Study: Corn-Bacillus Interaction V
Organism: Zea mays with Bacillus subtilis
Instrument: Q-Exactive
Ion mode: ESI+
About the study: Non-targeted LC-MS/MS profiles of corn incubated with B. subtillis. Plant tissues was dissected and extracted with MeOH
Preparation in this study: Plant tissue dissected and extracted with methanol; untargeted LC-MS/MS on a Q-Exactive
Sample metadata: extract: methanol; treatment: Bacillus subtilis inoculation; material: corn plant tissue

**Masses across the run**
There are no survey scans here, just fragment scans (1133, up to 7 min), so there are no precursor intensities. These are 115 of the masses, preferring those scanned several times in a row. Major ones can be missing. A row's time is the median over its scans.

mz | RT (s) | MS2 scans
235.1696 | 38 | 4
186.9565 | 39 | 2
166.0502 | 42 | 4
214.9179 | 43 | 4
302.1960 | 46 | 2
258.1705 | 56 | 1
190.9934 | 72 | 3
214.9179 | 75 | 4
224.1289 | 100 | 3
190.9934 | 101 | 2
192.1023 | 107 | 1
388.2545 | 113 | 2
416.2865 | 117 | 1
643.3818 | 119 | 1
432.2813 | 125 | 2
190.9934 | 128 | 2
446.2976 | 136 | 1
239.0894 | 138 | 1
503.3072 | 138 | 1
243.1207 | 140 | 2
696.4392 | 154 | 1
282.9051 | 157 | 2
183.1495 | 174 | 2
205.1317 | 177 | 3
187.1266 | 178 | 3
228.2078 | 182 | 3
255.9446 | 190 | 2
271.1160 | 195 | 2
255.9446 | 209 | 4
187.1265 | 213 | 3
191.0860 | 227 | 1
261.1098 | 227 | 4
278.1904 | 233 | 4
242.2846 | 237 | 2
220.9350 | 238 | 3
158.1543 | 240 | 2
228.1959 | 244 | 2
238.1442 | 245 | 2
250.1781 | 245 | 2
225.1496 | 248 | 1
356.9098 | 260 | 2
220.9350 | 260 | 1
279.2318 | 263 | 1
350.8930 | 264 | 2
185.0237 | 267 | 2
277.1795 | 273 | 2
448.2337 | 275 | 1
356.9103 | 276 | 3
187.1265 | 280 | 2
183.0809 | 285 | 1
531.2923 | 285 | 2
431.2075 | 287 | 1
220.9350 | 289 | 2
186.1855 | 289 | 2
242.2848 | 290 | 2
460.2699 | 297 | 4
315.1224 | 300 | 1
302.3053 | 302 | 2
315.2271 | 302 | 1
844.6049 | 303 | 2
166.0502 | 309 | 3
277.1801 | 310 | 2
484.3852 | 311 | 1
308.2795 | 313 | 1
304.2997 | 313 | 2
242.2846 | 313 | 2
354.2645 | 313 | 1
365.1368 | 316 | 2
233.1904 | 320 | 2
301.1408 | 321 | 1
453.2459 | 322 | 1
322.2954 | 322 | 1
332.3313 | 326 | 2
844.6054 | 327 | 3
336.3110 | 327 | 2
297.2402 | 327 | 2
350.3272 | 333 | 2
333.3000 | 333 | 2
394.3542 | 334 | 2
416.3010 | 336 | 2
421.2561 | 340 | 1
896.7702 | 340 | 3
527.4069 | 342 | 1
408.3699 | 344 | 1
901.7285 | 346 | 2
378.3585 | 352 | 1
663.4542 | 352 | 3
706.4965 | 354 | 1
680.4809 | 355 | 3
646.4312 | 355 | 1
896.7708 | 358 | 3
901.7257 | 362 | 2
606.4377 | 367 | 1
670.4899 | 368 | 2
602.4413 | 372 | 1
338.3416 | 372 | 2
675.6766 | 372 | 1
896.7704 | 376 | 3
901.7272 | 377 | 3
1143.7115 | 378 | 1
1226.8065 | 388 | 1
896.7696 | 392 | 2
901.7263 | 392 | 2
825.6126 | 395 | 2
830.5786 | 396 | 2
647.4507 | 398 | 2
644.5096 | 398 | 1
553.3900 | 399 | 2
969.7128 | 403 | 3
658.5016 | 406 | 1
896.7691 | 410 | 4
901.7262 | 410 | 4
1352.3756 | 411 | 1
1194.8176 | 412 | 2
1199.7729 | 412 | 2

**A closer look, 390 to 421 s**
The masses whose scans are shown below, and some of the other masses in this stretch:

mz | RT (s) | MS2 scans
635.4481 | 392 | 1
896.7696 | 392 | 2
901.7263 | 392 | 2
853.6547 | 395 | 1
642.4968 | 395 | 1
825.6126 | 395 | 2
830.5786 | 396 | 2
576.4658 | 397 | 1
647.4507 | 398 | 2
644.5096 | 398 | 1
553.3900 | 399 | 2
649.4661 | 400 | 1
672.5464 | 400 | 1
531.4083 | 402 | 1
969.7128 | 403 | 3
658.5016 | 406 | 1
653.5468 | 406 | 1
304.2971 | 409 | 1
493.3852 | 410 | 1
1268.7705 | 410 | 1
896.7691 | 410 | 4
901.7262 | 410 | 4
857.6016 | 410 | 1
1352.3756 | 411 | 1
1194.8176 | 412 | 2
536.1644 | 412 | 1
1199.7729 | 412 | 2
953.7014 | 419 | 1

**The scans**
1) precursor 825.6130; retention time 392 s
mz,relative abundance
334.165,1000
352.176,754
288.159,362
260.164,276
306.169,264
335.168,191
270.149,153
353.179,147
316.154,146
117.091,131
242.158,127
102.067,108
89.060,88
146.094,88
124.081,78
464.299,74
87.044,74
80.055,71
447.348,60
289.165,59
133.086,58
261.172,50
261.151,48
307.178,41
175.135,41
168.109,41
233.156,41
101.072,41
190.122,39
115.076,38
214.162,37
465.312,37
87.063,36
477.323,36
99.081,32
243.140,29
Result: Unknown.

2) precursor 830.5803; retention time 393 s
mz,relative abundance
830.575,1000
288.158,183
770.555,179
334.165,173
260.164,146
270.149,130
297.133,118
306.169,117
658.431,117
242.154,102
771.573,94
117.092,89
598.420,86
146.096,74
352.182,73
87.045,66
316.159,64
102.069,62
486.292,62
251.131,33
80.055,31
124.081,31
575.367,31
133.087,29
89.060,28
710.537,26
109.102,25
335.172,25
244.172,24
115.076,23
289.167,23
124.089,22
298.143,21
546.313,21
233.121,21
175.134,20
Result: Losses from the precursor: C2H4O2 to 770.555.

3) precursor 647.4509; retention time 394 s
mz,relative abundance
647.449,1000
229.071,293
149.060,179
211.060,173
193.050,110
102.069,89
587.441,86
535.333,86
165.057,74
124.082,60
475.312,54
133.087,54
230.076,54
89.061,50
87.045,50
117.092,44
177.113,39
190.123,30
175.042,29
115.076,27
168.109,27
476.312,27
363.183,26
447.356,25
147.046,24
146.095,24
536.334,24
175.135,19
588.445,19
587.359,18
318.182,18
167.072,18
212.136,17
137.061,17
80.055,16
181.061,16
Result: Ion formula probably C36H64NaO8+. A better scan would help confirm this. Estimated probability 0.72.
Peaks:
- 647.449 C36H64NaO8+ (precursor)
- 229.071 C10H13O6+
- 211.060 C10H11O5+
- 193.050 C10H9O4+
- 167.072 C9H11O3+
- 149.060 C9H9O2+
- 117.092 C6H13O2+
- 115.076 C6H11O2+
- 87.045 C4H7O2+

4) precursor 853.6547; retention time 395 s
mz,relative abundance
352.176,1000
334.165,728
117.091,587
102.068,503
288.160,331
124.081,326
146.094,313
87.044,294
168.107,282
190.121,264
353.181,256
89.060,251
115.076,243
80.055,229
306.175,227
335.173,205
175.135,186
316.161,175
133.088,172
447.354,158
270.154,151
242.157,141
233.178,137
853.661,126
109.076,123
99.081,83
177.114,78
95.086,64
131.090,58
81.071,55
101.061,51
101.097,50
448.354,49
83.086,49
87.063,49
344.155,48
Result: Not annotated.

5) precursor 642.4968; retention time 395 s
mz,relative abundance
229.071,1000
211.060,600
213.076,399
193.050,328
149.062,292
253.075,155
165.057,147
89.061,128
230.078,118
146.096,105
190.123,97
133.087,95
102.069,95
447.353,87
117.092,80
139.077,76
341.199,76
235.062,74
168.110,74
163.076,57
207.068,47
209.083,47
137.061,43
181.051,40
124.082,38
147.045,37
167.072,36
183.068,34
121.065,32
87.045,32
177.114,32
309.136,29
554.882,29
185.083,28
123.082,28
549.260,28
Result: Ion formula probably C36H68NO8+. A better scan would help confirm this. Estimated probability 0.64.
Peaks:
- 235.062 C12H11O5+
- 229.071 C10H13O6+
- 213.076 C10H13O5+
- 211.060 C10H11O5+
- 193.050 C10H9O4+
- 190.123 C12H16NO+
- 181.051 C9H9O4+
- 163.076 C10H11O2+
- 139.077 C8H11O2+
- 137.061 C8H9O2+
- 117.092 C6H13O2+

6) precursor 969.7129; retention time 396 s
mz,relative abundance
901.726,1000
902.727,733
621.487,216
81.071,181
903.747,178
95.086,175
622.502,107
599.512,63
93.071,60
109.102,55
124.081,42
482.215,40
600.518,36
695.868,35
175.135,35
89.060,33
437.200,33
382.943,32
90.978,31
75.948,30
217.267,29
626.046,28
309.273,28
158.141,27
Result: Unknown.

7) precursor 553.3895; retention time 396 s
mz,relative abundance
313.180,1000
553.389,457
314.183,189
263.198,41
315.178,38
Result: Likely formula C30H58O5S ([M+Na]+, ion C30H58NaO5S+). Estimated probability 0.71.
Peaks:
- 553.389 C30H58NaO5S+ (precursor)
- 313.180 C15H30NaO3S+
- 263.198 C15H28NaO2+
Structure candidates for C30H58O5S [M+Na]+, most likely first:
- 0.37 Didodecyl 3,3'-sulphinylbispropionate, CCCCCCCCCCCCOC(=O)CC[S+]([O-])CCC(=O)OCCCCCCCCCCCC
- 0.63 other

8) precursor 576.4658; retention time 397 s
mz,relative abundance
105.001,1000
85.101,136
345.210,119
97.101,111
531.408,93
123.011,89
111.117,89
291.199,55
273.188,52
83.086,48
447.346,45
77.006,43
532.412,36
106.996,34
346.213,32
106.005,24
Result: Likely formula C32H62O5S ([M+NH4]+, ion C32H66NO5S+). Estimated probability 0.81. Class: Carboxylic acids and derivatives.
Peaks:
- 531.408 C30H59O5S+
- 291.199 C15H31O3S+
- 273.188 C15H29O2S+
- 123.011 C3H7O3S+
- 111.117 C8H15+
- 105.001 C3H5O2S+
- 97.101 C7H13+
- 85.101 C6H13+
- 83.086 C6H11+
- 77.006 C2H5OS+
Structure candidates for C32H62O5S [M+NH4]+, most likely first:
- 0.19 CCCCCCCCCCCCCCOC(=O)CCS(=O)CCC(=O)OCCCCCCCCCCCC (in silico)
- 0.81 other

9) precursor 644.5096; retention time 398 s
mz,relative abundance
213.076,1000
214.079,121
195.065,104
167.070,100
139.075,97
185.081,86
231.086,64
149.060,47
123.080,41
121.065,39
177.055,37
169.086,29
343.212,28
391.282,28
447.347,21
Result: Likely formula C36H66O8 ([M+NH4]+, ion C36H70NO8+). Estimated probability 0.78.
Peaks:
- 231.086 C10H15O6+
- 213.076 C10H13O5+
- 195.065 C10H11O4+
- 185.081 C9H13O4+
- 167.070 C9H11O3+
- 149.060 C9H9O2+
- 139.075 C8H11O2+
- 123.080 C8H11O+

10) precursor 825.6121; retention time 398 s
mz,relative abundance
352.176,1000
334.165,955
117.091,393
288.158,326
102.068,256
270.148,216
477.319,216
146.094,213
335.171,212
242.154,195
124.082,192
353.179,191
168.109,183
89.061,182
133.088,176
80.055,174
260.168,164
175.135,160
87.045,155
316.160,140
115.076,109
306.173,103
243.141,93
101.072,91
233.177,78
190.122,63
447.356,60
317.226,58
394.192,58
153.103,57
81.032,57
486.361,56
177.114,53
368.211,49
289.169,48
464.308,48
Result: Not annotated.

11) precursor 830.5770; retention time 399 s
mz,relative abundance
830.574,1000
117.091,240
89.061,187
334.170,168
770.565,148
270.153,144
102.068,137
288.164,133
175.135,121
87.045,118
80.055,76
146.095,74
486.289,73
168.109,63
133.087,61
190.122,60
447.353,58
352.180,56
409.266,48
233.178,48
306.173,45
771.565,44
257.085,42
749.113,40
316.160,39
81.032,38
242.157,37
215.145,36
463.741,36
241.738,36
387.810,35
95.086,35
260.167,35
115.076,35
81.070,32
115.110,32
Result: Not annotated.

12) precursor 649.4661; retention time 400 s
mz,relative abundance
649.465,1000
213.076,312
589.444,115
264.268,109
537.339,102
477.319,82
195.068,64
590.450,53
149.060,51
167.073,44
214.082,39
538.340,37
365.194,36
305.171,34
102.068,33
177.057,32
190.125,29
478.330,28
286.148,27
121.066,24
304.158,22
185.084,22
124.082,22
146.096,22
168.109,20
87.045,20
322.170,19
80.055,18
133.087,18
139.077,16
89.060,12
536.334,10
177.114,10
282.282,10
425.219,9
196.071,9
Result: Elutes with scan 9, and together they fit one molecule, C36H66O8, as [M+NH4]+ there and [M+Na]+ here. That would make the ion C36H66NaO8+.
Peaks:
- 649.465 C36H66NaO8+ (precursor)
- 589.444 C34H62NaO6+
- 537.339 C28H50NaO8+
- 477.319 C26H46NaO6+
- 365.194 C18H30NaO6+
- 305.171 C16H26NaO4+
- 213.076 C10H13O5+
- 149.060 C9H9O2+
- 139.077 C8H11O2+
- 121.066 C8H9O+
- 87.045 C4H7O2+

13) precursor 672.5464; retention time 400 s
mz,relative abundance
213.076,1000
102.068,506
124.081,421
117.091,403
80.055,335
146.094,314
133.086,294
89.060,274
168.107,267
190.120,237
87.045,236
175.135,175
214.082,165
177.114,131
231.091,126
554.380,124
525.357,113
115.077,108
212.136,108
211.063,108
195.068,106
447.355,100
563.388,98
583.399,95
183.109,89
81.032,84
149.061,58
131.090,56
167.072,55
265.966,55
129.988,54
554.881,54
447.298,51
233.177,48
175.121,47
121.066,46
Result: No confident match or formula.

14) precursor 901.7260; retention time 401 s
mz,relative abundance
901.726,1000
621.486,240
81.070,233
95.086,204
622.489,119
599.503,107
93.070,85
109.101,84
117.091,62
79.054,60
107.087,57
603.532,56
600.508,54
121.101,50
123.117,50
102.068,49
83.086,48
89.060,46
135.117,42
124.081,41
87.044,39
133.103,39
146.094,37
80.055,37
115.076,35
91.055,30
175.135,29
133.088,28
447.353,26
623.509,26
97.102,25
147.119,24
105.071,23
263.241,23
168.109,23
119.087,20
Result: Ion formula probably C57H98NaO6+.
Peaks:
- 901.726 C57H98NaO6+ (precursor)
- 135.117 C10H15+
- 123.117 C9H15+
- 121.101 C9H13+
- 119.087 C9H11+
- 117.091 C6H13O2+
- 115.076 C6H11O2+
- 109.101 C8H13+
- 107.087 C8H11+
- 105.071 C8H9+
- 97.102 C7H13+
- 95.086 C7H11+
- 93.070 C7H9+
- 91.055 C7H7+
- 87.044 C4H7O2+
- 83.086 C6H11+
- 81.070 C6H9+
- 79.054 C6H7+

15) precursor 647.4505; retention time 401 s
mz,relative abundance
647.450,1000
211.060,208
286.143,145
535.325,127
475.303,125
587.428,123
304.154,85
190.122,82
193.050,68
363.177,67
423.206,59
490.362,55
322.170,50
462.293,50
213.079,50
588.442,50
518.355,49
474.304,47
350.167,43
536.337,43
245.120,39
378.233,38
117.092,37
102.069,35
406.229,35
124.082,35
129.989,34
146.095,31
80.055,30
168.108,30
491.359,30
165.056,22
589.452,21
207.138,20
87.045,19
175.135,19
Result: Likely formula C36H64O8 ([M+Na]+, ion C36H64NaO8+). A better scan would help confirm this. Estimated probability 0.80.
Peaks:
- 647.450 C36H64NaO8+ (precursor)
- 587.428 C34H60NaO6+
- 535.325 C28H48NaO8+
- 491.359 C26H51O8+
- 475.303 C26H44NaO6+
- 363.177 C18H28NaO6+
- 211.060 C10H11O5+
- 207.138 C13H19O2+
- 193.050 C10H9O4+
- 165.056 C9H9O3+
- 117.092 C6H13O2+
- 87.045 C4H7O2+

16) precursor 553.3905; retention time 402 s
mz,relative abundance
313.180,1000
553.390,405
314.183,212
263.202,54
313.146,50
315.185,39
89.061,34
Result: Likely formula C30H58O5S ([M+Na]+, ion C30H58NaO5S+). Estimated probability 0.70.
Peaks:
- 553.390 C30H58NaO5S+ (precursor)
- 313.180 C15H30NaO3S+
- 313.146 C14H26NaO4S+
Structure candidates for C30H58O5S [M+Na]+, most likely first:
- 0.37 Didodecyl 3,3'-sulphinylbispropionate, CCCCCCCCCCCCOC(=O)CC[S+]([O-])CCC(=O)OCCCCCCCCCCCC
- 0.63 other

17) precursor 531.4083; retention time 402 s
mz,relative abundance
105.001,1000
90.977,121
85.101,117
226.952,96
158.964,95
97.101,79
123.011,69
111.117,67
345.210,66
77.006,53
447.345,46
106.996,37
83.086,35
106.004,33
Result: Elutes with scan 7, and together they fit one molecule, C30H58O5S, as [M+Na]+ there and [M+H]+ here. That would make the ion C30H59O5S+.
Peaks:
- 345.210 C18H33O4S+
- 123.011 C3H7O3S+
- 111.117 C8H15+
- 105.001 C3H5O2S+
- 97.101 C7H13+
- 85.101 C6H13+
- 77.006 C2H5OS+
Structure candidates for C30H58O5S [M+H]+, most likely first:
- 0.20 Didodecyl 3,3'-sulphinylbispropionate, CCCCCCCCCCCCOC(=O)CC[S+]([O-])CCC(=O)OCCCCCCCCCCCC
- 0.07 CCCCCCCCCCCCOC(=O)CCSCC(O)C(=O)OCCCCCCCCCCCC
- 0.06 CCCCCCCCCCCCOC(=O)CCSCCC(=O)OCCCCCCCCCCCCO (in silico)
- 0.05 CCCCCCCCCCCCOC(=O)CCSCCC(=O)OCCCCCCC(O)CCCCC
- 0.62 other

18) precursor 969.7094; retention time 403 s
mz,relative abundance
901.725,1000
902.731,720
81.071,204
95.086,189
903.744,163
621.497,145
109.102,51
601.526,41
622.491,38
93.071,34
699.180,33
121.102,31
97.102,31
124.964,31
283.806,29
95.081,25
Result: Unknown.

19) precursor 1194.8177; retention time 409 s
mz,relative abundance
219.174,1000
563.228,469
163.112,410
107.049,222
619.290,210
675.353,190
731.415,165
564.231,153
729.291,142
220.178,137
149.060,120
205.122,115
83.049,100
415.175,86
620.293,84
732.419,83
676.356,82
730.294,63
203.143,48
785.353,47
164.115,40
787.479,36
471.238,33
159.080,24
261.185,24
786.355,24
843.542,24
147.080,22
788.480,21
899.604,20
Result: Likely Antioxidant 1010, CC(C)(C)c1cc(CCC(=O)OCC(COC(=O)CCc2cc(C(C)(C)C)c(O)c(C(C)(C)C)c2)(COC(=O)CCc2cc(C(C)(C)C)c(O)c(C(C)(C)C)c2)COC(=O)CCc2cc(C(C)(C)C)c(O)c(C(C)(C)C)c2)cc(C(C)(C)C)c1O (C73H108O12, [M+NH4]+). Estimated probability 0.84.
Peaks:
- 785.353 C45H53O12+
- 731.415 C44H59O9+
- 729.291 C41H45O12+
- 675.353 C40H51O9+
- 415.175 C23H27O7+
- 219.174 C15H23O+ (piece *Cc1cc(C(C)(C)C)c(O)c(C(C)(C)C)c1)
- 205.122 C13H17O2+
- 203.143 C14H19O+
- 163.112 C11H15O+
- 149.060 C9H9O2+
- 107.049 C7H7O+ hydroxybenzyl
- 83.049 C5H7O+
Structure candidates for C73H108O12 [M+NH4]+, most likely first:
- 0.84 Antioxidant 1010, CC(C)(C)c1cc(CCC(=O)OCC(COC(=O)CCc2cc(C(C)(C)C)c(O)c(C(C)(C)C)c2)(COC(=O)CCc2cc(C(C)(C)C)c(O)c(C(C)(C)C)c2)COC(=O)CCc2cc(C(C)(C)C)c(O)c(C(C)(C)C)c2)cc(C(C)(C)C)c1O
- 0.16 other

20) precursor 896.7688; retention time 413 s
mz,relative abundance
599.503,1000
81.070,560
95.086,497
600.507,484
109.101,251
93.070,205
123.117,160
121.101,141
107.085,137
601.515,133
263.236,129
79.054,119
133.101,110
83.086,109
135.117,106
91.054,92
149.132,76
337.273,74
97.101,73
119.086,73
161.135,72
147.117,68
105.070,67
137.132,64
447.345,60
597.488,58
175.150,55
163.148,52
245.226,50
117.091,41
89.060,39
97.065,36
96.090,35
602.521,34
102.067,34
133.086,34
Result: triacylglycerol; TG 54:6; C57H98O6; [M+NH4]+.
Peaks:
- 601.515 C39H69O4+
- 599.503 C39H67O4+
- 597.488 C39H65O4+
- 447.345 C28H47O4+
- 337.273 C21H37O3+
- 263.236 C18H31O+
- 245.226 C18H29+
- 163.148 C12H19+
- 149.132 C11H17+
- 147.117 C11H15+
- 137.132 C10H17+
- 135.117 C10H15+
- 133.101 C10H13+
- 123.117 C9H15+
- 121.101 C9H13+
- 119.086 C9H11+
- 117.091 C6H13O2+
- 109.101 C8H13+
- 107.085 C8H11+
- 105.070 C8H9+
- 97.101 C7H13+
- 95.086 C7H11+
- 93.070 C7H9+
- 91.054 C7H7+
- 83.086 C6H11+
- 81.070 C6H9+
- 79.054 C6H7+

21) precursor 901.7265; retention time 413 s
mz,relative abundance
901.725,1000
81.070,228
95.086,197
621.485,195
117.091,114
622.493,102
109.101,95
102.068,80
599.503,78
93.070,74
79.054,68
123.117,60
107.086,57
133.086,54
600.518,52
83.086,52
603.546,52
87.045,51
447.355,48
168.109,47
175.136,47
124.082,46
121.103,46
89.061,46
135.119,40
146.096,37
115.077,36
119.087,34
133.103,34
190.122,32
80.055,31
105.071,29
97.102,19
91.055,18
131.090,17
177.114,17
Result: Elutes with scan 20, and the two masses fit one molecule, C57H98O6, as [M+NH4]+ there and [M+Na]+ here. The ion is then C57H98NaO6+.
Peaks:
- 901.725 C57H98NaO6+ (precursor)
- 123.117 C9H15+
- 121.103 C9H13+
- 117.091 C6H13O2+
- 109.101 C8H13+
- 107.086 C8H11+
- 105.071 C8H9+
- 97.102 C7H13+
- 95.086 C7H11+
- 93.070 C7H9+
- 91.055 C7H7+
- 87.045 C4H7O2+
- 83.086 C6H11+
- 81.070 C6H9+
- 79.054 C6H7+

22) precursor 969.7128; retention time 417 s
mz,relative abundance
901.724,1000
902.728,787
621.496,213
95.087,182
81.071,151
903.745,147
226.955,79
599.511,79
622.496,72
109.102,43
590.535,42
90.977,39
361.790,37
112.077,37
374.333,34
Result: Ion formula probably C60H98NaO8+. This ion alone may not settle the call. Estimated probability 0.69.
Peaks:
- 621.496 C43H66NaO+
- 109.102 C8H13+
- 95.087 C7H11+
- 81.071 C6H9+

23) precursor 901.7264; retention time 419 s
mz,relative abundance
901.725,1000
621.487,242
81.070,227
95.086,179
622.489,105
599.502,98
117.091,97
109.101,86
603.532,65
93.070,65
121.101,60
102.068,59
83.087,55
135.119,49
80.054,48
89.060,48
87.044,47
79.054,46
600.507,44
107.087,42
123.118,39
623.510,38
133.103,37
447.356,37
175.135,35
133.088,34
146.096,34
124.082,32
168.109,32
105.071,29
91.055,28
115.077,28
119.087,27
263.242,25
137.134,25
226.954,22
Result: Elutes with scan 20, and together they fit one molecule, C57H98O6, as [M+NH4]+ there and [M+Na]+ here. So this ion is probably C57H98NaO6+.
Peaks:
- 901.725 C57H98NaO6+ (precursor)
- 137.134 C10H17+
- 121.101 C9H13+
- 119.087 C9H11+
- 117.091 C6H13O2+
- 115.077 C6H11O2+
- 109.101 C8H13+
- 107.087 C8H11+
- 105.071 C8H9+
- 95.086 C7H11+
- 93.070 C7H9+
- 91.055 C7H7+
- 87.044 C4H7O2+
- 83.087 C6H11+
- 81.070 C6H9+
- 79.054 C6H7+

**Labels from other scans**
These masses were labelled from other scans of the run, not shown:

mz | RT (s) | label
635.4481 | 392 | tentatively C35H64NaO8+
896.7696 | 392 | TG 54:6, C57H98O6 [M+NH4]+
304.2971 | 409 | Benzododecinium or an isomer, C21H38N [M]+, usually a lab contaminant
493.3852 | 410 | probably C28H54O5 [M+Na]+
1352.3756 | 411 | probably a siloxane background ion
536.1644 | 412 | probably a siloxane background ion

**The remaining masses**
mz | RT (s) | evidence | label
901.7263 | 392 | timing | probably [M+Na]+ of the molecule that gives 896.7696 (TG 54:6)
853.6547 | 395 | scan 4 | not assigned
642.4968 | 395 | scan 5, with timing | probably [M+NH4]+ of the molecule that gives 647.4507 (C36H64O8)
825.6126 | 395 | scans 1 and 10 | not assigned
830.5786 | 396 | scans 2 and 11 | not assigned
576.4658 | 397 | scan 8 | probably C32H62O5S [M+NH4]+
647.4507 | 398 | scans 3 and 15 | probably C36H64O8 [M+Na]+
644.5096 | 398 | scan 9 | probably C36H66O8 [M+NH4]+
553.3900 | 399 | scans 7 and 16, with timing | probably [M+Na]+ of the molecule that gives 531.4083 (C30H58O5S)
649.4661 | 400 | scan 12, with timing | probably [M+Na]+ of the molecule that gives 644.5096 (C36H66O8)
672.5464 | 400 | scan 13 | not assigned
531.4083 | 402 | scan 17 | probably C30H58O5S [M+H]+
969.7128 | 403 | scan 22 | tentatively C60H98NaO8+
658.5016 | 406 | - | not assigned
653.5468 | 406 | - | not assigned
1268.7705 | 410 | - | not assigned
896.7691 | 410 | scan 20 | TG 54:6, C57H98O6 [M+NH4]+
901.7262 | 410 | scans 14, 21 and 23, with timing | probably [M+Na]+ of the molecule that gives 896.7691 (TG 54:6)
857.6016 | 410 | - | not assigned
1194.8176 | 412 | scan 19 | likely Antioxidant 1010, C73H108O12 [M+NH4]+, usually a lab contaminant
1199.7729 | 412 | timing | probably [M+Na]+ of the molecule that gives 1194.8176 (likely Antioxidant 1010), usually a lab contaminant
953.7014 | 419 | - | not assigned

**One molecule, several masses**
- At 392 s, 2 masses probably come from one molecule, TG 54:6 (C57H98O6): 896.7696 [M+NH4]+ and 901.7263 [M+Na]+.
- At 398 s, 2 masses probably come from one molecule, C36H64O8: 647.4507 [M+Na]+ and 642.4968 [M+NH4]+.
- At 398 s, 2 masses probably come from one molecule, C36H66O8: 644.5096 [M+NH4]+ and 649.4661 [M+Na]+.
- At 402 s, 2 masses probably come from one molecule, C30H58O5S: 531.4083 [M+H]+ and 553.3900 [M+Na]+.
- At 410 s, 2 masses probably come from one molecule, TG 54:6 (C57H98O6): 896.7691 [M+NH4]+ and 901.7262 [M+Na]+.
- At 412 s, 2 masses probably come from one molecule, likely Antioxidant 1010 (C73H108O12), usually a lab contaminant: 1194.8176 [M+NH4]+ and 1199.7729 [M+Na]+.